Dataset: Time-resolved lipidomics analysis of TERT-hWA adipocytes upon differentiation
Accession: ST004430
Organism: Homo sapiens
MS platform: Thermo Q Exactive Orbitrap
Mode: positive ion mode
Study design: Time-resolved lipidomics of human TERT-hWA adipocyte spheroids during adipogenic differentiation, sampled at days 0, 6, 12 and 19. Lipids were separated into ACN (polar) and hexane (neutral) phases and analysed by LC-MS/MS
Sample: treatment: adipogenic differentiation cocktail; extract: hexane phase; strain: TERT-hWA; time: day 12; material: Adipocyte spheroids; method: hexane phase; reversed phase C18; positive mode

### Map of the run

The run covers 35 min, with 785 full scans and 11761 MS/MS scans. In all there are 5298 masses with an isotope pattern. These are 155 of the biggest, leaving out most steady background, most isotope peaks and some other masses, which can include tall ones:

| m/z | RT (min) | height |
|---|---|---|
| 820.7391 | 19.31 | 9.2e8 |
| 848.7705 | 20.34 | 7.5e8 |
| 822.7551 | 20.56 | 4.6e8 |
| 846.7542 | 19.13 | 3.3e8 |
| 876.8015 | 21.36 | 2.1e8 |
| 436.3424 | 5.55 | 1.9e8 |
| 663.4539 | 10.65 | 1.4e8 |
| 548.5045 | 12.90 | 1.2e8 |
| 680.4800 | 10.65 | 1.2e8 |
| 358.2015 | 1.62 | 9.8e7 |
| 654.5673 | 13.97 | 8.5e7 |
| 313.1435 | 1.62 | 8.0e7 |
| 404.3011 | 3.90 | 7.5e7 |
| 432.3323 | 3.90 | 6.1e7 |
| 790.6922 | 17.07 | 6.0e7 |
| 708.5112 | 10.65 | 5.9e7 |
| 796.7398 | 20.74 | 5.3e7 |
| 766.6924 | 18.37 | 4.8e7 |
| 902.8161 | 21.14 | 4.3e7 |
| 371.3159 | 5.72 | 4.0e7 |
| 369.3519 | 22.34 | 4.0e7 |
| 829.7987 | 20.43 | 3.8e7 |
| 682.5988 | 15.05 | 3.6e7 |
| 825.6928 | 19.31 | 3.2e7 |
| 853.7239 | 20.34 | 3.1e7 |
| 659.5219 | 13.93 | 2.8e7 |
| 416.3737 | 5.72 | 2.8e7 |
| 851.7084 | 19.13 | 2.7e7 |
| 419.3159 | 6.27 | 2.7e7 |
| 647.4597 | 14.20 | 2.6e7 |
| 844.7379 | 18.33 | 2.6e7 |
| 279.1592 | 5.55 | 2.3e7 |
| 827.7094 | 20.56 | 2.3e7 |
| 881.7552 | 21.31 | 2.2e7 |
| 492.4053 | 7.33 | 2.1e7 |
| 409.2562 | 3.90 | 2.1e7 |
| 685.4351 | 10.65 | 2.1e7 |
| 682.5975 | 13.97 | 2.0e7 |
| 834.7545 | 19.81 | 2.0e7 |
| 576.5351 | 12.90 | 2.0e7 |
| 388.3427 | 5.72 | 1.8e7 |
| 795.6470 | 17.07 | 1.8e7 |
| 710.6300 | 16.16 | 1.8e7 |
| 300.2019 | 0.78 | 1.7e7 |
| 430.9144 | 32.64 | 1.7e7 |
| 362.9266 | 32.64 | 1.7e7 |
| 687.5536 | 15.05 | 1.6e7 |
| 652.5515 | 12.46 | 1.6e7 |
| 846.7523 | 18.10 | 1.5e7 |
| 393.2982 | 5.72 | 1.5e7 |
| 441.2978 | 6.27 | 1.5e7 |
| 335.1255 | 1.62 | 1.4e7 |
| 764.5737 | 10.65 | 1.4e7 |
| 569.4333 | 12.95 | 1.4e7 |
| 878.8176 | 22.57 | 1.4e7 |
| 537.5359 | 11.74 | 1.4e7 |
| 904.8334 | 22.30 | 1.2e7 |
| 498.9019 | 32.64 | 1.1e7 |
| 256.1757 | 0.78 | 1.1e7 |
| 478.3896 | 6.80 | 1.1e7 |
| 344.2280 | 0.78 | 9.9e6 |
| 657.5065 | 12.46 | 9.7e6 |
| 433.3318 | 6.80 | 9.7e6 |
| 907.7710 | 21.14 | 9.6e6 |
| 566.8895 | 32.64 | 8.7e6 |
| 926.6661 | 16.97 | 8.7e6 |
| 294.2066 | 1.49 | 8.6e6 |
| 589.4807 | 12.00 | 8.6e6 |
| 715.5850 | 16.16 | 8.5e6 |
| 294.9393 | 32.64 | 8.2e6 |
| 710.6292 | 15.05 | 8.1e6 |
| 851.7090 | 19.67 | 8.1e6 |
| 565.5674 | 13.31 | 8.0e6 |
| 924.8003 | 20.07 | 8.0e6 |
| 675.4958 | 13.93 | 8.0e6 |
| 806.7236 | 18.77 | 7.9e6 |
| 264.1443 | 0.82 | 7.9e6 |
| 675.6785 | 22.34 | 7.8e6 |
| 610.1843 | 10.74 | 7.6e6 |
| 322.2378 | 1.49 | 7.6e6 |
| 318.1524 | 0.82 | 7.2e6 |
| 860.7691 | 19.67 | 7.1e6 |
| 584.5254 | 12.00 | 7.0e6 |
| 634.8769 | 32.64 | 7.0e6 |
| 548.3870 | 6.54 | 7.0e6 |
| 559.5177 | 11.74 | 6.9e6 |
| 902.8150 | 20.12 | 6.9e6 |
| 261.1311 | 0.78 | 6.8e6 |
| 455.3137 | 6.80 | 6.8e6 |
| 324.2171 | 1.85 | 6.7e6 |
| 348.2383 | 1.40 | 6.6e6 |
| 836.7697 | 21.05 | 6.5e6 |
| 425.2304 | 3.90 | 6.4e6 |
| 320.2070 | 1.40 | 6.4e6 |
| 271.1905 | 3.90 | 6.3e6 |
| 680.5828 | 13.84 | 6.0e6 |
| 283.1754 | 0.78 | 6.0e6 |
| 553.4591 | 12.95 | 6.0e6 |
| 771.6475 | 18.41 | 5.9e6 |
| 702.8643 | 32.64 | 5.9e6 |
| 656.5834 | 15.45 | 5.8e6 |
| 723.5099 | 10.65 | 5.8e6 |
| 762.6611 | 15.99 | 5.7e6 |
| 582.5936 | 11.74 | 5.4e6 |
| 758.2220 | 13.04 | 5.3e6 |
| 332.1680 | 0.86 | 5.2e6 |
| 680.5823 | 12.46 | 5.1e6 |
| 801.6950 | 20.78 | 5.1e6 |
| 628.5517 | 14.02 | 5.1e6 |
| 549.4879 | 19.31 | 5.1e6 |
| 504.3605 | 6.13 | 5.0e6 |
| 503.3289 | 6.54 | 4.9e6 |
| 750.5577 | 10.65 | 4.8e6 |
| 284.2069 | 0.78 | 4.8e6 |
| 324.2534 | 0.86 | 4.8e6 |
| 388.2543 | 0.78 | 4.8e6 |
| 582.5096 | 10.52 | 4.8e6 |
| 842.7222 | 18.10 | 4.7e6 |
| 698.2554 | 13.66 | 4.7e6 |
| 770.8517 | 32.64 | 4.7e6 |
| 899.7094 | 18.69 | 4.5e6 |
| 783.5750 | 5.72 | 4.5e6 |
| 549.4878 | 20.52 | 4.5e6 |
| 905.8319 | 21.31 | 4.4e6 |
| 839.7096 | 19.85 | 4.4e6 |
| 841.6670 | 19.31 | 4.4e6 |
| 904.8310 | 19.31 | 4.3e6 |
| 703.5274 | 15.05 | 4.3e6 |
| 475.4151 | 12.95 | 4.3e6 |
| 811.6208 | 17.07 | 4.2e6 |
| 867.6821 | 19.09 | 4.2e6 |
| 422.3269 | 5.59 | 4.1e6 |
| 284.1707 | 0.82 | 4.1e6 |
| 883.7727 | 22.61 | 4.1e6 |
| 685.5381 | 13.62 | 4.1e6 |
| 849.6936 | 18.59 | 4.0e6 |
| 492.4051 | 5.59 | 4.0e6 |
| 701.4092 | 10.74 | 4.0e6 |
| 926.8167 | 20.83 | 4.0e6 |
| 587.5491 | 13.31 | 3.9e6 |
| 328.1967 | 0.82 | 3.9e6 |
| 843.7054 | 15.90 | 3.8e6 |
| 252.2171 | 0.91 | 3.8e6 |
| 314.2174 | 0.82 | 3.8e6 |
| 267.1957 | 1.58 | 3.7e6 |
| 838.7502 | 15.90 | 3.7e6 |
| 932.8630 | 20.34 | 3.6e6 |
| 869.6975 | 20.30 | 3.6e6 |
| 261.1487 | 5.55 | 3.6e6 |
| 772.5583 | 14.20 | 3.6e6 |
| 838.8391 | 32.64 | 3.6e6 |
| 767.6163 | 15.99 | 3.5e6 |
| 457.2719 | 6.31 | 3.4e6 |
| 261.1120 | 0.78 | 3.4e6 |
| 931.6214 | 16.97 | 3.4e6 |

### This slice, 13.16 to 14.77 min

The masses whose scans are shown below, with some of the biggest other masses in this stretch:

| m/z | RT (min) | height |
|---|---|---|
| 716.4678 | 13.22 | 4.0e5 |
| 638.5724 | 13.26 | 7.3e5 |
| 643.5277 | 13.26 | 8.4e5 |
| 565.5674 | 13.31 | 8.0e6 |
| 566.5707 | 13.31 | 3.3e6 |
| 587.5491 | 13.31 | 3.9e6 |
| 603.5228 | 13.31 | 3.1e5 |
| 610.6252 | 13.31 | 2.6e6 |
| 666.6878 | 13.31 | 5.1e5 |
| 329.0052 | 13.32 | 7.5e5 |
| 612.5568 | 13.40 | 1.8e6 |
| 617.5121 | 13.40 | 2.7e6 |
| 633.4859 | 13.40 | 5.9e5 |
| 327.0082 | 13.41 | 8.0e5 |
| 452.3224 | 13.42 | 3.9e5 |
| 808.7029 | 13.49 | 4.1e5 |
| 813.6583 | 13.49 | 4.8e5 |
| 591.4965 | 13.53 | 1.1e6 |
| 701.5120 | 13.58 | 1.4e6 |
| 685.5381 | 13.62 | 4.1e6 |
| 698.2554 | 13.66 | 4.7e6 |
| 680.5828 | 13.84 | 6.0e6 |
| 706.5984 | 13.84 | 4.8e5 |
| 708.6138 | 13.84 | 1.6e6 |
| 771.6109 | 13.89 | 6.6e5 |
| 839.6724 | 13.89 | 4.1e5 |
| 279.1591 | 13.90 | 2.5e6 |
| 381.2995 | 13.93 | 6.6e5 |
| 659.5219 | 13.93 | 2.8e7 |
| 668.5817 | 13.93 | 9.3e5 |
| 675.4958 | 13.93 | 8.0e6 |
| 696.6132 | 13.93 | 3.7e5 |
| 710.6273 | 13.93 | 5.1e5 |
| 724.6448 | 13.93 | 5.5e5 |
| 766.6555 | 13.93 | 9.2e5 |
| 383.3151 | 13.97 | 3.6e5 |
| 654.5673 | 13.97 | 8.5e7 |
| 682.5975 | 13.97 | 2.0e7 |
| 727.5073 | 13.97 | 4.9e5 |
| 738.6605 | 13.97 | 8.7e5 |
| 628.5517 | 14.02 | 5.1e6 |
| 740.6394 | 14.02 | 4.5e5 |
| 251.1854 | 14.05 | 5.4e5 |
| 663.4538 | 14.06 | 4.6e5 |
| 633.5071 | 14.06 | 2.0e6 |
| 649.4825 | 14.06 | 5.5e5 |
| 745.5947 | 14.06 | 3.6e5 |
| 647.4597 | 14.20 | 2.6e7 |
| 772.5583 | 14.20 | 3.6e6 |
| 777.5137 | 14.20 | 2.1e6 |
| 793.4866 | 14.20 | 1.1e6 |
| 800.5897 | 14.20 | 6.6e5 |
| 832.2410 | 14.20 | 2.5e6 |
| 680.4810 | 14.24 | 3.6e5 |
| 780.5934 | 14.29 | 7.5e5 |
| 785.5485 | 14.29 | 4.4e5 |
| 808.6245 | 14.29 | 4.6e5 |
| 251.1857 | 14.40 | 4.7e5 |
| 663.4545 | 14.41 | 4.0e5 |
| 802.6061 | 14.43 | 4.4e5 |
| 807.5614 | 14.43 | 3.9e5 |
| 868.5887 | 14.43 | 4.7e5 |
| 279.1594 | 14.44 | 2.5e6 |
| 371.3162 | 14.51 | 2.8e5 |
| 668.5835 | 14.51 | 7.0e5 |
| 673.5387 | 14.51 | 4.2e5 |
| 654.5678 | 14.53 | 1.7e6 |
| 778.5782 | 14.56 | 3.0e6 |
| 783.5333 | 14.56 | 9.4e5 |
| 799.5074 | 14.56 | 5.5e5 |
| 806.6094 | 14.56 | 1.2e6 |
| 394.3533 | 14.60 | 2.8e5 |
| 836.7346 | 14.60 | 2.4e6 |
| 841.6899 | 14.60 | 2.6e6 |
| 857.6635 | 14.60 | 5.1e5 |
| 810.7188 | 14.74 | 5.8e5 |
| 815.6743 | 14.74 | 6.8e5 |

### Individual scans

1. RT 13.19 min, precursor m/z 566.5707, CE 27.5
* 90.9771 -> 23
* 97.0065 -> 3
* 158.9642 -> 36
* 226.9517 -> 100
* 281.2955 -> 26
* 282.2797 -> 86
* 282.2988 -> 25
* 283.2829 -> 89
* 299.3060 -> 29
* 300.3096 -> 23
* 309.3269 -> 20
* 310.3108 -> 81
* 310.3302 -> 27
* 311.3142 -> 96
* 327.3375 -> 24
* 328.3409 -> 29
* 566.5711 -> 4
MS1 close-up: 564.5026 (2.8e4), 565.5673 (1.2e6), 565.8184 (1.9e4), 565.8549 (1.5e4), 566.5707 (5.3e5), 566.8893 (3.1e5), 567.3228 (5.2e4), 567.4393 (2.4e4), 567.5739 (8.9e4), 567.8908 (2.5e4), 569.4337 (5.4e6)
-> The ion is C36H73N2O2+. The selected precursor is its M+1 isotope peak.

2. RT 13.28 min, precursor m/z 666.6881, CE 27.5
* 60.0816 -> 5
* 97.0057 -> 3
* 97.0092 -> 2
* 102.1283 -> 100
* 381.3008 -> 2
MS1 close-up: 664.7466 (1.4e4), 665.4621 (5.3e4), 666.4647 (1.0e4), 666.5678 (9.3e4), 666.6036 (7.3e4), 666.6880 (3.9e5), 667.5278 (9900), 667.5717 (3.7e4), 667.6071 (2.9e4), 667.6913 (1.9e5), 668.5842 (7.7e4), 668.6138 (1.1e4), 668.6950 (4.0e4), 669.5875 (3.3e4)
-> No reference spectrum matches. Tentative formulas, best first: C42H88N3O2+ 0.15. By mass alone: 102.1283 C6H16N+.

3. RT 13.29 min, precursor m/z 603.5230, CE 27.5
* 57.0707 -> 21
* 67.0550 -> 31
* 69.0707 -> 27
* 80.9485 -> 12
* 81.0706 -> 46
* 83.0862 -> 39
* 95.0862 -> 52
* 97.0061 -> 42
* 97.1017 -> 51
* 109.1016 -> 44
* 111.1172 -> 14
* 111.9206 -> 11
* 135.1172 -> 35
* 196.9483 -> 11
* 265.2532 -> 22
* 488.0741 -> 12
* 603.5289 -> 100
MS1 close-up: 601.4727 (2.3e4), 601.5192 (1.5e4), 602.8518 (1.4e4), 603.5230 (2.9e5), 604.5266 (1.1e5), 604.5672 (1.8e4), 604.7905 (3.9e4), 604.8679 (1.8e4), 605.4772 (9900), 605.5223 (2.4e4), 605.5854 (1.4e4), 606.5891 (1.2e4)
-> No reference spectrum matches. Tentative formulas, best first: C34H72N2O4P+ 0.15; C41H67N2O+ 0.10. By mass alone: 135.1172 C10H15+, 111.1172 C8H15+, 109.1016 C8H13+, 97.1017 C7H13+, 95.0862 C7H11+, 83.0862 C6H11+, 81.0706 C6H9+, 69.0707 C5H9+, 67.0550 C5H7+, 57.0707 C4H9+.

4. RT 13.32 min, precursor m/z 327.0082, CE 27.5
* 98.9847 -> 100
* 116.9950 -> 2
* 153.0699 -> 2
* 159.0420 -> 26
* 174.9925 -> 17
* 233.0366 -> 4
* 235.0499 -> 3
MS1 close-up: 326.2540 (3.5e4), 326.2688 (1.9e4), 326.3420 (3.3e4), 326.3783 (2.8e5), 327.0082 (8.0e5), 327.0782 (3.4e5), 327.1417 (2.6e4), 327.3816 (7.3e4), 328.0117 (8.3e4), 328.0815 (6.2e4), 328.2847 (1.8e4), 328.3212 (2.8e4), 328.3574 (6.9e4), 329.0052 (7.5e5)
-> Tentative composition C9H19Cl3O4P+.

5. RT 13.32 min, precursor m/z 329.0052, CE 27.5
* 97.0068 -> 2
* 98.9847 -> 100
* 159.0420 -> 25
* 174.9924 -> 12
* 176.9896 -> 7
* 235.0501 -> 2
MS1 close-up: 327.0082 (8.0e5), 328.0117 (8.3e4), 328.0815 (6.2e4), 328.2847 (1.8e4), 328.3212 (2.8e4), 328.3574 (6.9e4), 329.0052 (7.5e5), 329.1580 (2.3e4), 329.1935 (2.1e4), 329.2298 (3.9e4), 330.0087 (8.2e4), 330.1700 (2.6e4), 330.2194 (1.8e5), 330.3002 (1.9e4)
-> Tentative composition C9H19Cl3O4P+. The selected precursor is its M+2 isotope peak.

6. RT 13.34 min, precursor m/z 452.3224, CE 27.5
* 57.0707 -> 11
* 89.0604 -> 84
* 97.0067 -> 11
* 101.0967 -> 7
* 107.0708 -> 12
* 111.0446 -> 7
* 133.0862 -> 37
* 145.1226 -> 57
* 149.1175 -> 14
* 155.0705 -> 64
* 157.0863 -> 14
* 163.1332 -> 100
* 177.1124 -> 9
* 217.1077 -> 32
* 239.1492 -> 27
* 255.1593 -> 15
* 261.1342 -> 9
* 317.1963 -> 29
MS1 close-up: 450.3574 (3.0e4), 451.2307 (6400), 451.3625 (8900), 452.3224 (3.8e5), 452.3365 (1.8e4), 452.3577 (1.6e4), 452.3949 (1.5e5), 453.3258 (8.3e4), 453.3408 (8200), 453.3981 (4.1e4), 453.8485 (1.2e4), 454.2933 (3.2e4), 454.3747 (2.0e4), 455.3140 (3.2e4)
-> [M+NH4]+ of C22H42O8, probably Bis[2-(2-butoxyethoxy)ethyl] hexandioate, CCCCOCCOCCOC(=O)CCCCC(=O)OCCOCCOCCCC. Estimated probability 0.72.
Possible structures for C22H42O8 [M+NH4]+ (probability): Bis[2-(2-butoxyethoxy)ethyl] hexandioate, CCCCOCCOCCOC(=O)CCCCC(=O)OCCOCCOCCCC 0.72 | none of these 0.28
Peak formulas, by exact mass: m/z 57.0707 C4H9+ (piece *CCCC) | m/z 89.0604 C4H9O2+ | m/z 101.0967 C6H13O+ (piece *CCOCCCC) | m/z 107.0708 C4H11O3+ | m/z 111.0446 C6H7O2+ | m/z 133.0862 C6H13O3+ | m/z 145.1226 C8H17O2+ (piece *CCOCCOCCCC) | m/z 149.1175 C7H17O3+ | m/z 155.0705 C8H11O3+ | m/z 157.0863 C8H13O3+ | m/z 163.1332 C8H19O3+ (piece *OCCOCCOCCCC) | m/z 177.1124 C8H17O4+ | m/z 217.1077 C10H17O5+ | m/z 239.1492 C10H23O6+

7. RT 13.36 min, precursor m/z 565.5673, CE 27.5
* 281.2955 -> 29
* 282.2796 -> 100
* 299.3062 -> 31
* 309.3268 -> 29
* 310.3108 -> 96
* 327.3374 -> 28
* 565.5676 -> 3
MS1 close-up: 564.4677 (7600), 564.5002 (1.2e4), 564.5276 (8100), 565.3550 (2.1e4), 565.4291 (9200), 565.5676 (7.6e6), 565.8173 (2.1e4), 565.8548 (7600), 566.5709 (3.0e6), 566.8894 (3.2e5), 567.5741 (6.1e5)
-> Likely N-[2-(hexadecanoylamino)ethyl]octadecanamide, CCCCCCCCCCCCCCCCCC(=O)NCCNC(=O)CCCCCCCCCCCCCCC or a close isomer (C36H72N2O2, [M+H]+). Estimated probability 0.73.
Peak formulas, by exact mass: m/z 281.2955 C18H37N2+ | m/z 282.2796 C18H36NO+ | m/z 299.3062 C18H39N2O+ | m/z 309.3268 C20H41N2+ | m/z 310.3108 C20H40NO+ | m/z 327.3374 C20H43N2O+ | m/z 565.5676 C36H73N2O2+ precursor

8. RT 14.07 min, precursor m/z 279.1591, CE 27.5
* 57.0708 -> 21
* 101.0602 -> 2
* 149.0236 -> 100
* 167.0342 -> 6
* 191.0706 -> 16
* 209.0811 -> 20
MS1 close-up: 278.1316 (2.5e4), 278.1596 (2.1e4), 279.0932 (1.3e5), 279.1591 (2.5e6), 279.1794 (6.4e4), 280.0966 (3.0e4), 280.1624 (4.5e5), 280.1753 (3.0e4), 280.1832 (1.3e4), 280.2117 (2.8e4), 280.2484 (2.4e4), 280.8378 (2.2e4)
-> C16H23O4+; most likely C16H22O4 as [M+H]+. No structure assigned. Estimated probability 0.96. Likely class: Benzene and substituted derivatives.
Possible structures for C16H22O4 [M+H]+ (probability): 2-O-pentan-2-yl 1-O-propyl benzene-1,2-dicarboxylate, CCCOC(=O)c1ccccc1C(=O)OC(C)CCC 0.06 | Dibutyl phthalate, CCCCOC(=O)c1ccccc1C(=O)OCCCC 0.04 | Diisobutyl phthalate, CC(C)COC(=O)c1ccccc1C(=O)OCC(C)C 0.03 | none of these 0.87
Peak formulas, by exact mass: m/z 57.0708 C4H9+ | m/z 149.0236 C8H5O3+ | m/z 167.0342 C8H7O4+ | m/z 191.0706 C11H11O3+ (C5H12O lost) | m/z 209.0811 C11H13O4+ (C5H10 lost)

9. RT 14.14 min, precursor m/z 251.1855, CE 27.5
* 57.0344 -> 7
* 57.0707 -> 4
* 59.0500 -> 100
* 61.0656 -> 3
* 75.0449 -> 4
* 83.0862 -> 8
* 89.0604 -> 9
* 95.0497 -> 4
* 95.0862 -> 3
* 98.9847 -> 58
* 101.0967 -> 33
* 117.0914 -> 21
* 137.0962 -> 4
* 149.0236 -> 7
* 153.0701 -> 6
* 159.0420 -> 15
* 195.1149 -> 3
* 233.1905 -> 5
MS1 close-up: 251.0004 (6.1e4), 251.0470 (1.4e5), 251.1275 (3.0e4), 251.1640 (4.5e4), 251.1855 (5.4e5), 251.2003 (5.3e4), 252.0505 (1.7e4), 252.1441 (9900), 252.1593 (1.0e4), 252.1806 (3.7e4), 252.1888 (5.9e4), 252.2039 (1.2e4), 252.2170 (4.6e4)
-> C12H27O5+; most likely C12H26O5 as [M+H]+. No structure assigned. Estimated probability 0.98. Likely class: Organooxygen compounds.
Possible structures for C12H26O5 [M+H]+ (probability): Tetrapropylene glycol, CC(O)COC(C)COC(C)COC(C)CO 0.31 | 1-[2-[2-(2-hydroxypropoxy)propoxy]propoxy]propan-2-ol, CC(O)COCC(C)OCC(C)OCC(C)O 0.06 | 3-[3-[3-(3-hydroxypropoxy)propoxy]propoxy]propan-1-ol, OCCCOCCCOCCCOCCCO 0.05 | CC(O)COC(C)COCC(C)OCC(C)O 0.03 | none of these 0.55
Peak formulas, by exact mass: m/z 57.0344 C3H5O+ | m/z 59.0500 C3H7O+ | m/z 75.0449 C3H7O2+ | m/z 83.0862 C6H11+ | m/z 89.0604 C4H9O2+ | m/z 95.0497 C6H7O+ | m/z 101.0967 C6H13O+ | m/z 117.0914 C6H13O2+ | m/z 137.0962 C9H13O+

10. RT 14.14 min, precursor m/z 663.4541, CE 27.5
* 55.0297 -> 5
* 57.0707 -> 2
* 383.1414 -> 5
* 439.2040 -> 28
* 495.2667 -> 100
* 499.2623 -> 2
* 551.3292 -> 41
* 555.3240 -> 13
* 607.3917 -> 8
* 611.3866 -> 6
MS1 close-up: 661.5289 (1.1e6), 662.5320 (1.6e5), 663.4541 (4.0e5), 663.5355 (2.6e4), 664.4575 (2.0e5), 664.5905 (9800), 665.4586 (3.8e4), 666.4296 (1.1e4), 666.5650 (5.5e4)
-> Putatively Tris(2,4-di-tert-butylphenyl)phosphate (C42H63O4P, [M+H]+): CC(C)(C)c1ccc(OP(=O)(Oc2ccc(C(C)(C)C)cc2C(C)(C)C)Oc2ccc(C(C)(C)C)cc2C(C)(C)C)c(C(C)(C)C)c1 No standard was run, so an isomer is possible.
Peak formulas, by exact mass: m/z 383.1414 C22H24O4P+ | m/z 439.2040 C26H32O4P+ | m/z 495.2667 C30H40O4P+ | m/z 551.3292 C34H48O4P+ | m/z 607.3917 C38H56O4P+ (C4H8 lost)

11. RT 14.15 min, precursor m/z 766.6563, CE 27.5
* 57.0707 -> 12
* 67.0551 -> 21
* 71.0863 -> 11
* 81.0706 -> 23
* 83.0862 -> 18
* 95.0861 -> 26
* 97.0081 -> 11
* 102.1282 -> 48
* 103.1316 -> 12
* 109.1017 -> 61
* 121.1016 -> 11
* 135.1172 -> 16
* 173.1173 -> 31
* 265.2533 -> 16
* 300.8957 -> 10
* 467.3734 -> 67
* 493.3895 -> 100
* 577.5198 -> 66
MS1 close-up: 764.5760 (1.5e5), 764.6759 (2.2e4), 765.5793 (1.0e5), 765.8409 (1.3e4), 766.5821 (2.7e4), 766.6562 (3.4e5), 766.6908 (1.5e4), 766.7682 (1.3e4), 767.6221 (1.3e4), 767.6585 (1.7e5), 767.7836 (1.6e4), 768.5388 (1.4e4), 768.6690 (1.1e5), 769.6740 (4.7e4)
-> The ion is C46H88NO7+. Estimated probability 1.00.
Peak formulas, by exact mass: m/z 57.0707 C4H9+ | m/z 67.0551 C5H7+ | m/z 71.0863 C5H11+ | m/z 81.0706 C6H9+ | m/z 83.0862 C6H11+ | m/z 95.0861 C7H11+ | m/z 109.1017 C8H13+ | m/z 121.1016 C9H13+ | m/z 135.1172 C10H15+ | m/z 173.1173 C9H17O3+ | m/z 265.2533 C18H33O+ | m/z 467.3734 C28H51O5+ | m/z 493.3895 C30H53O5+ | m/z 577.5198 C37H69O4+

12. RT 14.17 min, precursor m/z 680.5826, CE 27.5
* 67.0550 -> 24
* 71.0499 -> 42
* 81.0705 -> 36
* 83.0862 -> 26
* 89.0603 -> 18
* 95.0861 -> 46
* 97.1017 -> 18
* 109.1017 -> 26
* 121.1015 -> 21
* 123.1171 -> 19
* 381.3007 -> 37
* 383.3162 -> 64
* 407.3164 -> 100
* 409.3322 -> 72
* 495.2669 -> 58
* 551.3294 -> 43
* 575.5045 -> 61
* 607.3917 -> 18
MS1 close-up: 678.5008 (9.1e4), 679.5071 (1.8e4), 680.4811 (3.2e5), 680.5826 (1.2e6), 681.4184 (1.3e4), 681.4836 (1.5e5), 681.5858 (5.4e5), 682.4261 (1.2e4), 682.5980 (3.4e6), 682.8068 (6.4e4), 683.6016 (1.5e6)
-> Level 3: TG 38:2 | C41H74O6 | [M+NH4]+. Only the total of carbons and double bonds is known.
Peak formulas, by exact mass: m/z 67.0550 C5H7+ | m/z 71.0499 C4H7O+ | m/z 81.0705 C6H9+ | m/z 83.0862 C6H11+ | m/z 95.0861 C7H11+ | m/z 97.1017 C7H13+ | m/z 109.1017 C8H13+ | m/z 121.1015 C9H13+ | m/z 123.1171 C9H15+ | m/z 381.3007 C23H41O4+ | m/z 383.3162 C23H43O4+ | m/z 407.3164 C25H43O4+ | m/z 409.3322 C25H45O4+ | m/z 575.5045 C37H67O4+

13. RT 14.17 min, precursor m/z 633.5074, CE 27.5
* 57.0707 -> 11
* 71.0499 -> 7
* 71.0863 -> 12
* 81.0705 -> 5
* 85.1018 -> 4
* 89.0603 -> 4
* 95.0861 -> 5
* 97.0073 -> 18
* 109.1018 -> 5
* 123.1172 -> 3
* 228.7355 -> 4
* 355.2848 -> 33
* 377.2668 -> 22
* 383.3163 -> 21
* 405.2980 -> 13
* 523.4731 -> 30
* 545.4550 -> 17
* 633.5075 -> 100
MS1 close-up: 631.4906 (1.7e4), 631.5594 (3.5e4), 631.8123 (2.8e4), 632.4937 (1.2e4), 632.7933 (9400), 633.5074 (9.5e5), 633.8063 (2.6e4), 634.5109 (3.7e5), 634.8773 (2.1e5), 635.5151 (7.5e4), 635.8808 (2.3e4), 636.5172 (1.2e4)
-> C37H70NaO6+; most likely C37H70O6 as [M+Na]+. No structure assigned. Estimated probability 0.97.
Peak formulas, by exact mass: m/z 57.0707 C4H9+ | m/z 71.0499 C4H7O+ | m/z 71.0863 C5H11+ | m/z 81.0705 C6H9+ | m/z 85.1018 C6H13+ | m/z 95.0861 C7H11+ | m/z 109.1018 C8H13+ | m/z 123.1172 C9H15+ | m/z 377.2668 C21H38NaO4+ | m/z 405.2980 C23H42NaO4+ | m/z 545.4550 C33H62NaO4+ (C4H8O2 lost) | m/z 633.5075 C37H70NaO6+ precursor

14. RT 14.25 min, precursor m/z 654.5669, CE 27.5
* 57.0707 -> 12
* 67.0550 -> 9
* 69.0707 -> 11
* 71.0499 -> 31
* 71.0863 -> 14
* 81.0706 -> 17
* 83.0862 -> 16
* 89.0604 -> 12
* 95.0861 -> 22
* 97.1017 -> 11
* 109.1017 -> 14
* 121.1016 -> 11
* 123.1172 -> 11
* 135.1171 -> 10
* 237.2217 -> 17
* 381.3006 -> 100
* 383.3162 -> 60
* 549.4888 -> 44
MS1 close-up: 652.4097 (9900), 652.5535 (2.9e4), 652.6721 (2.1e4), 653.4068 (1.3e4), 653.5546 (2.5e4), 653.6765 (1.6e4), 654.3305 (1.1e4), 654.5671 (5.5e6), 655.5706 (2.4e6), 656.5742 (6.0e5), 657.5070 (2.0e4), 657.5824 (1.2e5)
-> C39H76NO6+; most likely C39H72O6 as [M+NH4]+. No structure assigned. Estimated probability 0.98.
Peak formulas, by exact mass: m/z 57.0707 C4H9+ | m/z 67.0550 C5H7+ | m/z 69.0707 C5H9+ | m/z 71.0499 C4H7O+ | m/z 71.0863 C5H11+ | m/z 81.0706 C6H9+ | m/z 83.0862 C6H11+ | m/z 95.0861 C7H11+ | m/z 97.1017 C7H13+ | m/z 109.1017 C8H13+ | m/z 121.1016 C9H13+ | m/z 123.1172 C9H15+ | m/z 135.1171 C10H15+ | m/z 237.2217 C16H29O+ | m/z 381.3006 C23H41O4+ | m/z 383.3162 C23H43O4+ | m/z 549.4888 C35H65O4+

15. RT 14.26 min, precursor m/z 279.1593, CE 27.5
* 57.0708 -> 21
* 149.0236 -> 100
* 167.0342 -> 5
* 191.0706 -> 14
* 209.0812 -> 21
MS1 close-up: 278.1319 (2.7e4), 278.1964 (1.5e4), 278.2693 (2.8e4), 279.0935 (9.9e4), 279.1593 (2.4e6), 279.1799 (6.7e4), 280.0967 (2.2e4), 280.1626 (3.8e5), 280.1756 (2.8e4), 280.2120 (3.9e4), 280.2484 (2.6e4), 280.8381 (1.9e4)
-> C16H23O4+; most likely C16H22O4 as [M+H]+. No structure assigned. Estimated probability 0.96.
Possible structures for C16H22O4 [M+H]+ (probability): 2-O-pentan-2-yl 1-O-propyl benzene-1,2-dicarboxylate, CCCOC(=O)c1ccccc1C(=O)OC(C)CCC 0.06 | Dibutyl phthalate, CCCCOC(=O)c1ccccc1C(=O)OCCCC 0.04 | Diisobutyl phthalate, CC(C)COC(=O)c1ccccc1C(=O)OCC(C)C 0.03 | none of these 0.87
Peak formulas, by exact mass: m/z 57.0708 C4H9+ | m/z 149.0236 C8H5O3+ | m/z 167.0342 C8H7O4+ | m/z 191.0706 C11H11O3+ (C5H12O lost) | m/z 209.0812 C11H13O4+ (C5H10 lost)

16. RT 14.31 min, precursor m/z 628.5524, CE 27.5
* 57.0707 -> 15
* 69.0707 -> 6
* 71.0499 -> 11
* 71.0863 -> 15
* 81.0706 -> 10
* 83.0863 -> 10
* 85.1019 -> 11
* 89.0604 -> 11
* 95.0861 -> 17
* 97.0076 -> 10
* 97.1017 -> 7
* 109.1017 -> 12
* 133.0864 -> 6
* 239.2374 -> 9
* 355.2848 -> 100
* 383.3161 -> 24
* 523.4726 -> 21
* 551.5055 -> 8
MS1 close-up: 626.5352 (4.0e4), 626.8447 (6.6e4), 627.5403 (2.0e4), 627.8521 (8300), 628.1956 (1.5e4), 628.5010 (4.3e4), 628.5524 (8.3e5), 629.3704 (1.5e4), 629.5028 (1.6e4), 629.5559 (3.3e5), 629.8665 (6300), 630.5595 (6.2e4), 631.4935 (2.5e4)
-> Elutes with scan 13, and the two masses fit one molecule, C37H70O6, as [M+Na]+ there and [M+NH4]+ here. The ion is then C37H74NO6+.
Peak formulas, by exact mass: m/z 57.0707 C4H9+ | m/z 69.0707 C5H9+ | m/z 71.0499 C4H7O+ | m/z 71.0863 C5H11+ | m/z 81.0706 C6H9+ | m/z 83.0863 C6H11+ | m/z 85.1019 C6H13+ | m/z 95.0861 C7H11+ | m/z 97.1017 C7H13+ | m/z 109.1017 C8H13+ | m/z 239.2374 C16H31O+ | m/z 355.2848 C21H39O4+ | m/z 383.3161 C23H43O4+ | m/z 523.4726 C33H63O4+ | m/z 551.5055 C35H67O4+ (C2H7NO2 lost)

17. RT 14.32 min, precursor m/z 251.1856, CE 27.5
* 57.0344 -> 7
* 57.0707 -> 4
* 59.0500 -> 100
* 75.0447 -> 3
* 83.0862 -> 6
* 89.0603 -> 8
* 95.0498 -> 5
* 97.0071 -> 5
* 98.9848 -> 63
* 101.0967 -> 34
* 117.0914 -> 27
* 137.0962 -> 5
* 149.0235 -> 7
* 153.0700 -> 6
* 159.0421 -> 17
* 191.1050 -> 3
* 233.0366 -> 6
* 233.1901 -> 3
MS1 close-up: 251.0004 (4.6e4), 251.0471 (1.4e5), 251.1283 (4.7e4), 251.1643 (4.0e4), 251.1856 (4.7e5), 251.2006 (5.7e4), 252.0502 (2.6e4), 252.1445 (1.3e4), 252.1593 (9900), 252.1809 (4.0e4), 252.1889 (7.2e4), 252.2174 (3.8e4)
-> C12H27O5+; most likely C12H26O5 as [M+H]+. No structure assigned. Estimated probability 0.98.
Possible structures for C12H26O5 [M+H]+ (probability): Tetrapropylene glycol, CC(O)COC(C)COC(C)COC(C)CO 0.31 | 1-[2-[2-(2-hydroxypropoxy)propoxy]propoxy]propan-2-ol, CC(O)COCC(C)OCC(C)OCC(C)O 0.06 | 3-[3-[3-(3-hydroxypropoxy)propoxy]propoxy]propan-1-ol, OCCCOCCCOCCCOCCCO 0.05 | CC(O)COC(C)COCC(C)OCC(C)O 0.03 | none of these 0.55
Peak formulas, by exact mass: m/z 57.0344 C3H5O+ | m/z 59.0500 C3H7O+ | m/z 83.0862 C6H11+ | m/z 89.0603 C4H9O2+ | m/z 95.0498 C6H7O+ | m/z 101.0967 C6H13O+ | m/z 117.0914 C6H13O2+ | m/z 137.0962 C9H13O+

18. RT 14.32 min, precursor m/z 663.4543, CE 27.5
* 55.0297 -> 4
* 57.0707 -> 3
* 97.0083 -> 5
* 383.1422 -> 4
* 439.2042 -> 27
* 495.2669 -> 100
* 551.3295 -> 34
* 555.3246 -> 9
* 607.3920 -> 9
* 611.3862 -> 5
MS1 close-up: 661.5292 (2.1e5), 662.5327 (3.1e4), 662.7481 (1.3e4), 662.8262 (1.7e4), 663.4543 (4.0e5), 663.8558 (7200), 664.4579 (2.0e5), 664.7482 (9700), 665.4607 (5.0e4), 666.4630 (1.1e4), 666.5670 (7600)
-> Neutral formula C42H63O4P ([M+H]+); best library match Tris(2,4-di-tert-butylphenyl)phosphate, SMILES CC(C)(C)c1ccc(OP(=O)(Oc2ccc(C(C)(C)C)cc2C(C)(C)C)Oc2ccc(C(C)(C)C)cc2C(C)(C)C)c(C(C)(C)C)c1.
Peak formulas, by exact mass: m/z 383.1422 C22H24O4P+ | m/z 439.2042 C26H32O4P+ | m/z 495.2669 C30H40O4P+ | m/z 551.3295 C34H48O4P+ | m/z 607.3920 C38H56O4P+ (C4H8 lost)

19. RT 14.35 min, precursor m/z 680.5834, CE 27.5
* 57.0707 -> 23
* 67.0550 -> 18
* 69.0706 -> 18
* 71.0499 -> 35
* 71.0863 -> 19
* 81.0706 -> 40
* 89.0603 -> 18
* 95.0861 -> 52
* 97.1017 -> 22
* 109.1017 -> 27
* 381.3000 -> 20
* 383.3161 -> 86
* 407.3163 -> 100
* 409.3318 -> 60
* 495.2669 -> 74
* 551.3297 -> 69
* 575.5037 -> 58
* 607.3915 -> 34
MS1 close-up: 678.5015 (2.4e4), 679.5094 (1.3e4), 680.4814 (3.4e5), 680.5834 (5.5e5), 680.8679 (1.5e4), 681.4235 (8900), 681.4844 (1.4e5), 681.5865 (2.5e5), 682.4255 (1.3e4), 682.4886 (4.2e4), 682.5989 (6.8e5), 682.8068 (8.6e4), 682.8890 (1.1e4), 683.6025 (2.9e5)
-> [M+NH4]+ of TG 38:2, C41H74O6 (rule-based lipid annotation). Only the total of carbons and double bonds is known.
Peak formulas, by exact mass: m/z 57.0707 C4H9+ | m/z 67.0550 C5H7+ | m/z 69.0706 C5H9+ | m/z 71.0499 C4H7O+ | m/z 71.0863 C5H11+ | m/z 81.0706 C6H9+ | m/z 95.0861 C7H11+ | m/z 97.1017 C7H13+ | m/z 109.1017 C8H13+ | m/z 381.3000 C23H41O4+ | m/z 383.3161 C23H43O4+ | m/z 407.3163 C25H43O4+ | m/z 409.3318 C25H45O4+ | m/z 575.5037 C37H67O4+

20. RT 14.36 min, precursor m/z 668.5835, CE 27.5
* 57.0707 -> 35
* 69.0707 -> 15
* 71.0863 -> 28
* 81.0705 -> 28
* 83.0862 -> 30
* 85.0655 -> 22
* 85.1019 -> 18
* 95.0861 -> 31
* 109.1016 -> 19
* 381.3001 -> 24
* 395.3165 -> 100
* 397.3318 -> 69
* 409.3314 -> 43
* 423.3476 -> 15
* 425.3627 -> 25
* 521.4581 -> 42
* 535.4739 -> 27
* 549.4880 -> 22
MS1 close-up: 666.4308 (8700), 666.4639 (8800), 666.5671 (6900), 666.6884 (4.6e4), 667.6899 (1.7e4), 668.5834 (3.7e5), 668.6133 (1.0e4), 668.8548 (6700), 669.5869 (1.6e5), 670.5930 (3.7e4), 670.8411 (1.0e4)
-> Level 3: TG 37:1 | C40H74O6 | [M+NH4]+. Only the total of carbons and double bonds is known.
Peak formulas, by exact mass: m/z 57.0707 C4H9+ | m/z 69.0707 C5H9+ | m/z 71.0863 C5H11+ | m/z 81.0705 C6H9+ | m/z 83.0862 C6H11+ | m/z 85.0655 C5H9O+ | m/z 85.1019 C6H13+ | m/z 95.0861 C7H11+ | m/z 109.1016 C8H13+ | m/z 381.3001 C23H41O4+ | m/z 395.3165 C24H43O4+ | m/z 397.3318 C24H45O4+ | m/z 409.3314 C25H45O4+ | m/z 423.3476 C26H47O4+ | m/z 425.3627 C26H49O4+ | m/z 521.4581 C33H61O4+ | m/z 535.4739 C34H63O4+ | m/z 549.4880 C35H65O4+

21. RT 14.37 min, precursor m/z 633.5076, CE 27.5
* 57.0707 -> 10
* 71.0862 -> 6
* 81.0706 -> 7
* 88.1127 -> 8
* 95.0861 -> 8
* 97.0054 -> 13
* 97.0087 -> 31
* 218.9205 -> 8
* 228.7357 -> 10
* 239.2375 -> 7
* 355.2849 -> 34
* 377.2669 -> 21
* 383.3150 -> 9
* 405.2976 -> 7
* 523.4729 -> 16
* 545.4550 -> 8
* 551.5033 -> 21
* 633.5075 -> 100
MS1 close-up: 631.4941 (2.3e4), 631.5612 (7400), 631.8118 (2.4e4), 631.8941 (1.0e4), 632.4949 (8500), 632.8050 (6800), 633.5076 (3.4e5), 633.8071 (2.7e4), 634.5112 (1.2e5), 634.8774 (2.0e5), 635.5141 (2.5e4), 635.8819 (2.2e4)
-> C37H70NaO6+; most likely C37H70O6 as [M+Na]+. No structure assigned. Estimated probability 0.99.
Peak formulas, by exact mass: m/z 57.0707 C4H9+ | m/z 71.0862 C5H11+ | m/z 81.0706 C6H9+ | m/z 95.0861 C7H11+ | m/z 239.2375 C16H31O+ | m/z 377.2669 C21H38NaO4+ | m/z 383.3150 C21H44NaO4+ | m/z 405.2976 C23H42NaO4+ | m/z 545.4550 C33H62NaO4+ (C4H8O2 lost) | m/z 633.5075 C37H70NaO6+ precursor

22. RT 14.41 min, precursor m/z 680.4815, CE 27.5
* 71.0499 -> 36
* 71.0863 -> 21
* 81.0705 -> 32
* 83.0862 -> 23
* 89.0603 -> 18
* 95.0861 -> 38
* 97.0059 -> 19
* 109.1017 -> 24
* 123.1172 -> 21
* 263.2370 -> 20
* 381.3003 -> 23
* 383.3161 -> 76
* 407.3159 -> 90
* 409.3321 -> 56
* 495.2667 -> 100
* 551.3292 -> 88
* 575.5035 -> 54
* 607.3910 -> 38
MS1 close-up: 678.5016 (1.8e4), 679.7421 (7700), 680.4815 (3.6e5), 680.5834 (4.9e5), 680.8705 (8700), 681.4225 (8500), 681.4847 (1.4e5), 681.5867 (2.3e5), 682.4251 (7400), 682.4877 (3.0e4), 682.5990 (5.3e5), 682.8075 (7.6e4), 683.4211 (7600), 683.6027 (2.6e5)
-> The ion is C42H67NO4P+. Another ion of the same compound would help confirm this. Estimated probability 0.92.
Peak formulas, by exact mass: m/z 71.0499 C4H7O+ | m/z 71.0863 C5H11+ | m/z 81.0705 C6H9+ | m/z 83.0862 C6H11+ | m/z 95.0861 C7H11+ | m/z 97.0059 CH6O3P+ | m/z 109.1017 C8H13+ | m/z 123.1172 C9H15+ | m/z 263.2370 C18H31O+ | m/z 495.2667 C30H40O4P+ | m/z 551.3292 C34H48O4P+ | m/z 607.3910 C38H56O4P+ (C4H11N lost)

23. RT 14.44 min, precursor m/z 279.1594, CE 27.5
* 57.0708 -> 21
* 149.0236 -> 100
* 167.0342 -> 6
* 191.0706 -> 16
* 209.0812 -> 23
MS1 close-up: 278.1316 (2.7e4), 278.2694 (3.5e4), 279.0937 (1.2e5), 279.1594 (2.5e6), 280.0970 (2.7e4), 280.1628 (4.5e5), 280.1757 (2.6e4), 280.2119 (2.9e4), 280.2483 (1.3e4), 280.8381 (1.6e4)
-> C16H23O4+; most likely C16H22O4 as [M+H]+. No structure assigned. Estimated probability 0.96.
Possible structures for C16H22O4 [M+H]+ (probability): 2-O-pentan-2-yl 1-O-propyl benzene-1,2-dicarboxylate, CCCOC(=O)c1ccccc1C(=O)OC(C)CCC 0.06 | Dibutyl phthalate, CCCCOC(=O)c1ccccc1C(=O)OCCCC 0.04 | Diisobutyl phthalate, CC(C)COC(=O)c1ccccc1C(=O)OCC(C)C 0.03 | none of these 0.87
Peak formulas, by exact mass: m/z 57.0708 C4H9+ | m/z 149.0236 C8H5O3+ | m/z 167.0342 C8H7O4+ | m/z 191.0706 C11H11O3+ (C5H12O lost) | m/z 209.0812 C11H13O4+ (C5H10 lost)

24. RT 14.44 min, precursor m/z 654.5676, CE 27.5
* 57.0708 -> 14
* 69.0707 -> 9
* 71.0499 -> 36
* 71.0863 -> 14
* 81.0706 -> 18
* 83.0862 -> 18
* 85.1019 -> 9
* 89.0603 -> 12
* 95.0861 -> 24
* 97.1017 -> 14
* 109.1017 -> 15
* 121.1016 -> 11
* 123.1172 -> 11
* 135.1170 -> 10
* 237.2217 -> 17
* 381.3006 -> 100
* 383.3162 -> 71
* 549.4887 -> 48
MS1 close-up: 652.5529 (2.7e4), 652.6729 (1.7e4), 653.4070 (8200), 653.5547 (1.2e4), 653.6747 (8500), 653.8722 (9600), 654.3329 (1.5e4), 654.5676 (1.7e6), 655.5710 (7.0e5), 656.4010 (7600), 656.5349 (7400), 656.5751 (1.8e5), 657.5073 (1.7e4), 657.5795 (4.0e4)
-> C39H76NO6+; most likely C39H72O6 as [M+NH4]+. No structure assigned. Estimated probability 0.98.
Peak formulas, by exact mass: m/z 57.0708 C4H9+ | m/z 69.0707 C5H9+ | m/z 71.0499 C4H7O+ | m/z 71.0863 C5H11+ | m/z 81.0706 C6H9+ | m/z 83.0862 C6H11+ | m/z 85.1019 C6H13+ | m/z 95.0861 C7H11+ | m/z 97.1017 C7H13+ | m/z 109.1017 C8H13+ | m/z 121.1016 C9H13+ | m/z 123.1172 C9H15+ | m/z 135.1170 C10H15+ | m/z 237.2217 C16H29O+ | m/z 381.3006 C23H41O4+ | m/z 383.3162 C23H43O4+ | m/z 549.4887 C35H65O4+

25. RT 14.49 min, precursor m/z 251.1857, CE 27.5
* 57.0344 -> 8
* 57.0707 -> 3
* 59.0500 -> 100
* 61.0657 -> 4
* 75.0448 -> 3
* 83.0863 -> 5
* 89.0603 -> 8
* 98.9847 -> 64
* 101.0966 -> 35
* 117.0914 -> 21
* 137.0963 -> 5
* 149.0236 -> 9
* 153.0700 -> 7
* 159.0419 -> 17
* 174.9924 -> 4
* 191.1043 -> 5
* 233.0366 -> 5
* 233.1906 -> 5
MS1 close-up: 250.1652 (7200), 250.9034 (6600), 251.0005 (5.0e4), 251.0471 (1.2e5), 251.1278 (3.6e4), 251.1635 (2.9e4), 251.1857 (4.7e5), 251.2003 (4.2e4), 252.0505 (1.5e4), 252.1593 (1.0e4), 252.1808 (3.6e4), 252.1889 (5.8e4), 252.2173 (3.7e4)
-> C12H27O5+; most likely C12H26O5 as [M+H]+. No structure assigned. Estimated probability 0.98.
Possible structures for C12H26O5 [M+H]+ (probability): Tetrapropylene glycol, CC(O)COC(C)COC(C)COC(C)CO 0.31 | 1-[2-[2-(2-hydroxypropoxy)propoxy]propoxy]propan-2-ol, CC(O)COCC(C)OCC(C)OCC(C)O 0.06 | 3-[3-[3-(3-hydroxypropoxy)propoxy]propoxy]propan-1-ol, OCCCOCCCOCCCOCCCO 0.05 | CC(O)COC(C)COCC(C)OCC(C)O 0.03 | none of these 0.55
Peak formulas, by exact mass: m/z 57.0344 C3H5O+ | m/z 59.0500 C3H7O+ | m/z 61.0657 C3H9O+ | m/z 83.0863 C6H11+ | m/z 89.0603 C4H9O2+ | m/z 101.0966 C6H13O+ | m/z 117.0914 C6H13O2+ | m/z 137.0963 C9H13O+

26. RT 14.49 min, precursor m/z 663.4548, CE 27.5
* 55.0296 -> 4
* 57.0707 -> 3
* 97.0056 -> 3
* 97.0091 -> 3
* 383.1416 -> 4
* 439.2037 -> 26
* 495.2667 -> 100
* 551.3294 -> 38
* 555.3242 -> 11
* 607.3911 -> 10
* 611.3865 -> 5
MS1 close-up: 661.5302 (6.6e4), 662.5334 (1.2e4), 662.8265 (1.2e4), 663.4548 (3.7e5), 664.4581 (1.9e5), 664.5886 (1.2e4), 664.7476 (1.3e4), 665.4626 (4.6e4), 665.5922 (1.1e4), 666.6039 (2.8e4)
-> [M+H]+ of Tris(2,4-di-tert-butylphenyl)phosphate (C42H63O4P); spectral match. CC(C)(C)c1ccc(OP(=O)(Oc2ccc(C(C)(C)C)cc2C(C)(C)C)Oc2ccc(C(C)(C)C)cc2C(C)(C)C)c(C(C)(C)C)c1.
Peak formulas, by exact mass: m/z 383.1416 C22H24O4P+ | m/z 439.2037 C26H32O4P+ | m/z 495.2667 C30H40O4P+ | m/z 551.3294 C34H48O4P+ | m/z 607.3911 C38H56O4P+ (C4H8 lost)

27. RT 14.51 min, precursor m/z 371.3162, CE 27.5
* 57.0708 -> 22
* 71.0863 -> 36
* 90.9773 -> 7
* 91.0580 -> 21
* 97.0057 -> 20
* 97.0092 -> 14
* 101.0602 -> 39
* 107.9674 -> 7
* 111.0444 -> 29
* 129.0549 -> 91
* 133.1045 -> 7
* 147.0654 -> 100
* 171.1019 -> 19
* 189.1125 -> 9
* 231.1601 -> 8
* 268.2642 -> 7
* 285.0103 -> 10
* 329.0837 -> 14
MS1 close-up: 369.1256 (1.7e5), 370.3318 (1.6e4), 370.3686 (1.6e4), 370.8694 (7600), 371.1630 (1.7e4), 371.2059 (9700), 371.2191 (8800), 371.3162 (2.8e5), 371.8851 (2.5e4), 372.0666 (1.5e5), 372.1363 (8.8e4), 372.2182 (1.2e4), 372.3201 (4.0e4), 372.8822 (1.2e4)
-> Formula C22H42O4, ion [M+H]+. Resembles Di(2-ethylhexyl) adipate (CCCCC(CC)COC(=O)CCCCC(=O)OCC(CC)CCCC) but not peak for peak; possibly an isomer.
Peak formulas, by exact mass: m/z 57.0708 C4H9+ | m/z 71.0863 C5H11+ | m/z 101.0602 C5H9O2+ | m/z 111.0444 C6H7O2+ | m/z 129.0549 C6H9O3+ | m/z 147.0654 C6H11O4+

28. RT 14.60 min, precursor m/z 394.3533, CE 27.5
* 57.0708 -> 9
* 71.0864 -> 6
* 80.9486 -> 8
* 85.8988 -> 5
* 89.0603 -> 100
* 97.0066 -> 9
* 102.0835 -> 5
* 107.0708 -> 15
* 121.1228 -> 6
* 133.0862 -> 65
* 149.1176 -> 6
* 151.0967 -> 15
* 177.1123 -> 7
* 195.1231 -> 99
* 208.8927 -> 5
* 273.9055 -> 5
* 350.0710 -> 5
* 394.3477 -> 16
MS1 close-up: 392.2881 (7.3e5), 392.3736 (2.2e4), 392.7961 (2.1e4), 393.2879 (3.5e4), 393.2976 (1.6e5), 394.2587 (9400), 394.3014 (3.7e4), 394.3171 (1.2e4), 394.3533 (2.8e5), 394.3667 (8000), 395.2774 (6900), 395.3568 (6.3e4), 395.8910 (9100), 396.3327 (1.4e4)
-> C21H48NO5+; most likely C21H44O5 as [M+NH4]+. No structure assigned. Estimated probability 0.96.
Possible structures for C21H44O5 [M+NH4]+ (probability): 2-[2-[2-(2-tridecoxyethoxy)ethoxy]ethoxy]ethanol, CCCCCCCCCCCCCOCCOCCOCCOCCO 0.13 | 2-[2-[2-(2-tridecan-7-yloxyethoxy)ethoxy]ethoxy]ethanol, CCCCCCC(CCCCCC)OCCOCCOCCOCCO 0.06 | CCCCCCCCCCCC(C)OCCOCCOCCOCCO (in silico) 0.04 | none of these 0.77
Peak formulas, by exact mass: m/z 57.0708 C4H9+ | m/z 71.0864 C5H11+ | m/z 107.0708 C4H11O3+ | m/z 149.1176 C7H17O3+ | m/z 151.0967 C6H15O4+ | m/z 195.1231 C8H19O5+

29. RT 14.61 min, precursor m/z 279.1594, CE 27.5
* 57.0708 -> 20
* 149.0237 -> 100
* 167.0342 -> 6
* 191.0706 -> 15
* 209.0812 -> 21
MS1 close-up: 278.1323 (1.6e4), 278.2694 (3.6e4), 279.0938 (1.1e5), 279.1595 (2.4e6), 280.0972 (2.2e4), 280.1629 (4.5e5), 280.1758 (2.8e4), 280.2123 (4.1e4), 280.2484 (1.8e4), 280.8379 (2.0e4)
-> C16H23O4+; most likely C16H22O4 as [M+H]+. No structure assigned. Estimated probability 0.96. Likely class: Benzene and substituted derivatives.
Possible structures for C16H22O4 [M+H]+ (probability): 2-O-pentan-2-yl 1-O-propyl benzene-1,2-dicarboxylate, CCCOC(=O)c1ccccc1C(=O)OC(C)CCC 0.06 | Dibutyl phthalate, CCCCOC(=O)c1ccccc1C(=O)OCCCC 0.04 | Diisobutyl phthalate, CC(C)COC(=O)c1ccccc1C(=O)OCC(C)C 0.03 | none of these 0.87
Peak formulas, by exact mass: m/z 57.0708 C4H9+ | m/z 149.0237 C8H5O3+ | m/z 167.0342 C8H7O4+ | m/z 191.0706 C11H11O3+ (C5H12O lost) | m/z 209.0812 C11H13O4+ (C5H10 lost)

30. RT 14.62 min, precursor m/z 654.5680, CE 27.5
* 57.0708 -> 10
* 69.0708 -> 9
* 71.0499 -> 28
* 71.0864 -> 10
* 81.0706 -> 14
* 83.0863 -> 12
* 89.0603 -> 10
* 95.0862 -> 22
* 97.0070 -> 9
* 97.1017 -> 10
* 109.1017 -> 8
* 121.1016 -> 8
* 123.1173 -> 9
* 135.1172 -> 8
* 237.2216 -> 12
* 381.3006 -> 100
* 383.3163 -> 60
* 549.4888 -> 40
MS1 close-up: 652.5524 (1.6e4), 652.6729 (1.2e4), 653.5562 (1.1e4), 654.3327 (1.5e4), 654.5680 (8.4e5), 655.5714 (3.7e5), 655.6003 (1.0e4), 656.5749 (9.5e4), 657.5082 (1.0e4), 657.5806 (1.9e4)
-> C39H76NO6+; most likely C39H72O6 as [M+NH4]+. No structure assigned. Estimated probability 0.98.
Peak formulas, by exact mass: m/z 57.0708 C4H9+ | m/z 69.0708 C5H9+ | m/z 71.0499 C4H7O+ | m/z 71.0864 C5H11+ | m/z 81.0706 C6H9+ | m/z 83.0863 C6H11+ | m/z 95.0862 C7H11+ | m/z 97.1017 C7H13+ | m/z 109.1017 C8H13+ | m/z 121.1016 C9H13+ | m/z 123.1173 C9H15+ | m/z 135.1172 C10H15+ | m/z 237.2216 C16H29O+ | m/z 381.3006 C23H41O4+ | m/z 383.3163 C23H43O4+ | m/z 549.4888 C35H65O4+

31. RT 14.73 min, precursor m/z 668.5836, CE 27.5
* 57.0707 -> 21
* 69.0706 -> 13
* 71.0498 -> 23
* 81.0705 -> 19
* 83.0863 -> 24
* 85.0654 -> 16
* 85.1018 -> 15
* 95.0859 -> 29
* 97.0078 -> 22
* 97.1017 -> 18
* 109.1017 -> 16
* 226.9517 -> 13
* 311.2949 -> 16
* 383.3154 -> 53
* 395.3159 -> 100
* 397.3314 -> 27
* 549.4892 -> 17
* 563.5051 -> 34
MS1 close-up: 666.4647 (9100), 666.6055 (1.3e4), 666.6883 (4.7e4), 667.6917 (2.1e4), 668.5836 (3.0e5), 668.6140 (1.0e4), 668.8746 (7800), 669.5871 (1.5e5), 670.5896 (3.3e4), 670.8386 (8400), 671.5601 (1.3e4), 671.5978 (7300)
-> The ion is C40H78NO6+. Estimated probability 0.94.
Peak formulas, by exact mass: m/z 57.0707 C4H9+ | m/z 69.0706 C5H9+ | m/z 71.0498 C4H7O+ | m/z 81.0705 C6H9+ | m/z 83.0863 C6H11+ | m/z 85.0654 C5H9O+ | m/z 85.1018 C6H13+ | m/z 95.0859 C7H11+ | m/z 97.1017 C7H13+ | m/z 109.1017 C8H13+ | m/z 311.2949 C20H39O2+ | m/z 383.3154 C23H43O4+ | m/z 395.3159 C24H43O4+ | m/z 397.3314 C24H45O4+ | m/z 549.4892 C35H65O4+ | m/z 563.5051 C36H67O4+

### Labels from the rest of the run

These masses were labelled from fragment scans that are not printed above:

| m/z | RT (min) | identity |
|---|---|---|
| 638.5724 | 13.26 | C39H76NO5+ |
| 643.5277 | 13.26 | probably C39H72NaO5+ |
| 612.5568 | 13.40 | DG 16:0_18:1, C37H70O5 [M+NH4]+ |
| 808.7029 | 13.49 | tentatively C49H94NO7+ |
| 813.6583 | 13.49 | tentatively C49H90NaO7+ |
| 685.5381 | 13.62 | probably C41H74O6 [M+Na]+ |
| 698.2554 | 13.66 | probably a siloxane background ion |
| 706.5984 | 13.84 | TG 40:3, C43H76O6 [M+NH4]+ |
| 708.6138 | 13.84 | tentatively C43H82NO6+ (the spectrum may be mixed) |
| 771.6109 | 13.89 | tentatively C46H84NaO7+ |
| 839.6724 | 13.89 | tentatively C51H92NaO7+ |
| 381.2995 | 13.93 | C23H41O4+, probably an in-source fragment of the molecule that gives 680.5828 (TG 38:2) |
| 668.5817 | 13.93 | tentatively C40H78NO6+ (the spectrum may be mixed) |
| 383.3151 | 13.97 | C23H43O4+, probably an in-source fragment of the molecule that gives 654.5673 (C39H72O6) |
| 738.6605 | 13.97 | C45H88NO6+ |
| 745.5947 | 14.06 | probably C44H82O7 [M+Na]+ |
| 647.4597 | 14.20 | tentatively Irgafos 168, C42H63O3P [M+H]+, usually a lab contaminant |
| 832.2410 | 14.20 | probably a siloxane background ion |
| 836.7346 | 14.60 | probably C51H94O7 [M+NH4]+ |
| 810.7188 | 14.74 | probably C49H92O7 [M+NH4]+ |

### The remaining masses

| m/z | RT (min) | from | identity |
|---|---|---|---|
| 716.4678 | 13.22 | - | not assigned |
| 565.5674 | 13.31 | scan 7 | likely N-[2-(hexadecanoylamino)ethyl]octadecanamide or an isomer, C36H72N2O2 [M+H]+, usually a lab contaminant |
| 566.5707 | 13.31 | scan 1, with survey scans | probably an isotope peak of 565.5674 |
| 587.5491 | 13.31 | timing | probably [M+Na]+ of the molecule that gives 565.5674 (likely N-[2-(hexadecanoylamino)ethyl]octadecanamide or an isomer), usually a lab contaminant |
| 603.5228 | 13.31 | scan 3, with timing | probably [M+K]+ of the molecule that gives 565.5674 (likely N-[2-(hexadecanoylamino)ethyl]octadecanamide or an isomer), usually a lab contaminant |
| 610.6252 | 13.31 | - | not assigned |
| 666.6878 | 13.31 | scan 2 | not assigned |
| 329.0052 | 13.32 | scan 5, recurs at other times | perhaps an isotope peak of C9H19Cl3O4P+ (perhaps background, or a peak's tail) |
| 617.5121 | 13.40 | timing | probably [M+Na]+ of the molecule that gives 612.5568 (DG 16:0_18:1) |
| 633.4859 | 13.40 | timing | probably [M+K]+ of the molecule that gives 612.5568 (DG 16:0_18:1) |
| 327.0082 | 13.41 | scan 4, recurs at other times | tentatively C9H19Cl3O4P+ (perhaps background, or a peak's tail) |
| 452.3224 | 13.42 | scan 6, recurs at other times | likely Bis[2-(2-butoxyethoxy)ethyl] hexandioate, C22H42O8 [M+NH4]+, usually a lab contaminant (perhaps background, or a peak's tail) |
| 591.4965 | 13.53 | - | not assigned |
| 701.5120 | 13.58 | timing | probably [M+K]+ of the molecule that gives 685.5381 (C41H74O6) |
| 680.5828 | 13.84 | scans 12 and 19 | TG 38:2, C41H74O6 [M+NH4]+ |
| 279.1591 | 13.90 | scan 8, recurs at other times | probably C16H22O4 [M+H]+ (perhaps background, or a peak's tail) |
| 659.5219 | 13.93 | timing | probably [M+Na]+ of the molecule that gives 654.5673 (C39H72O6) |
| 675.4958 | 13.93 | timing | probably [M+K]+ of the molecule that gives 654.5673 (C39H72O6) |
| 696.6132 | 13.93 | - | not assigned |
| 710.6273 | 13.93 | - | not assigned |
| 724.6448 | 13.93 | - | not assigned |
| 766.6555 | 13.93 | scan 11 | C46H88NO7+ |
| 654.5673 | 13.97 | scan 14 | probably C39H72O6 [M+NH4]+ |
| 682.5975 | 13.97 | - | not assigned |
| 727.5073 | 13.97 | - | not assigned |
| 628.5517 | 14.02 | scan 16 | probably C37H70O6 [M+NH4]+ |
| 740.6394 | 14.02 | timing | probably [M+NH4]+ of the molecule that gives 745.5947 (C44H82O7) |
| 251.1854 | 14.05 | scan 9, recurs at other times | probably C12H26O5 [M+H]+ (perhaps background, or a peak's tail) |
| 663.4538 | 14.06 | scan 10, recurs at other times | putatively Tris(2,4-di-tert-butylphenyl)phosphate, C42H63O4P [M+H]+, usually a lab contaminant (perhaps background, or a peak's tail) |
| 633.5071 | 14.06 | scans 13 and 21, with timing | probably [M+Na]+ of the molecule that gives 628.5517 (C37H70O6) |
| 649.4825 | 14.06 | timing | probably [M+K]+ of the molecule that gives 628.5517 (C37H70O6) |
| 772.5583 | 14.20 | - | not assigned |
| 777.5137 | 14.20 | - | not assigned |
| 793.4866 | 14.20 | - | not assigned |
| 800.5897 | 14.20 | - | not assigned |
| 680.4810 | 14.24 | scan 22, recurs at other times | probably C42H67NO4P+ (perhaps background, or a peak's tail) |
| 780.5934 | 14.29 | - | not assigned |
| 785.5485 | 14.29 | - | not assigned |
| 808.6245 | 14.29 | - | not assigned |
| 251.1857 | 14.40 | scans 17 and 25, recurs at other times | probably C12H26O5 [M+H]+ (perhaps background, or a peak's tail) |
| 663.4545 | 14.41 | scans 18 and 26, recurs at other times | putatively Tris(2,4-di-tert-butylphenyl)phosphate, C42H63O4P [M+H]+, usually a lab contaminant (perhaps background, or a peak's tail) |
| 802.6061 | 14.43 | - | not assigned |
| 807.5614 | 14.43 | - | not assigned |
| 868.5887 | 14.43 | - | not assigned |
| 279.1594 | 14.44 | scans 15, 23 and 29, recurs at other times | probably C16H22O4 [M+H]+ (perhaps background, or a peak's tail) |
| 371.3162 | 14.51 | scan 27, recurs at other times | tentatively Di(2-ethylhexyl) adipate or an isomer, C22H42O4 [M+H]+, usually a lab contaminant (perhaps background, or a peak's tail) |
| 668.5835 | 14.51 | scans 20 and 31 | TG 37:1, C40H74O6 [M+NH4]+ |
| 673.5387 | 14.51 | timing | probably [M+Na]+ of the molecule that gives 668.5835 (TG 37:1) |
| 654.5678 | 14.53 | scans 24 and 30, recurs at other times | probably C39H72O6 [M+NH4]+ (perhaps background, or a peak's tail) |
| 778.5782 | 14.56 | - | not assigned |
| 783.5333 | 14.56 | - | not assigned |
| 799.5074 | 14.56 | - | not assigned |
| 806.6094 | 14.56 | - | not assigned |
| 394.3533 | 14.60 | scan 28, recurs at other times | probably C21H44O5 [M+NH4]+ (perhaps background, or a peak's tail) |
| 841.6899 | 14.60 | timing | probably [M+Na]+ of the molecule that gives 836.7346 (C51H94O7) |
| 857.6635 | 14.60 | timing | probably [M+K]+ of the molecule that gives 836.7346 (C51H94O7) |
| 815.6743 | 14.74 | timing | probably [M+Na]+ of the molecule that gives 810.7188 (C49H92O7) |

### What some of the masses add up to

- At 13.31 min, 3 masses probably come from one molecule, likely N-[2-(hexadecanoylamino)ethyl]octadecanamide or an isomer (C36H72N2O2), usually a lab contaminant: 565.5674 [M+H]+, 587.5491 [M+Na]+ and 603.5228 [M+K]+.
- At 13.40 min, 3 masses probably come from one molecule, DG 16:0_18:1 (C37H70O5): 612.5568 [M+NH4]+, 617.5121 [M+Na]+ and 633.4859 [M+K]+.
- At 13.62 min, 2 masses probably come from one molecule, C41H74O6: 685.5381 [M+Na]+ and 701.5120 [M+K]+.
- At 13.84 min, 2 masses probably come from one molecule, TG 38:2 (C41H74O6): 680.5828 [M+NH4]+ and 381.2995 fragment.
- At 13.97 min, 4 masses probably come from one molecule, C39H72O6: 654.5673 [M+NH4]+, 659.5219 [M+Na]+, 675.4958 [M+K]+ and 383.3151 fragment.
- At 14.02 min, 3 masses probably come from one molecule, C37H70O6: 628.5517 [M+NH4]+, 633.5071 [M+Na]+ and 649.4825 [M+K]+.
- At 14.06 min, 2 masses probably come from one molecule, C44H82O7: 745.5947 [M+Na]+ and 740.6394 [M+NH4]+.
- At 14.51 min, 2 masses probably come from one molecule, TG 37:1 (C40H74O6): 668.5835 [M+NH4]+ and 673.5387 [M+Na]+.
- At 14.60 min, 3 masses probably come from one molecule, C51H94O7: 836.7346 [M+NH4]+, 841.6899 [M+Na]+ and 857.6635 [M+K]+.
- At 14.74 min, 2 masses probably come from one molecule, C49H92O7: 810.7188 [M+NH4]+ and 815.6743 [M+Na]+.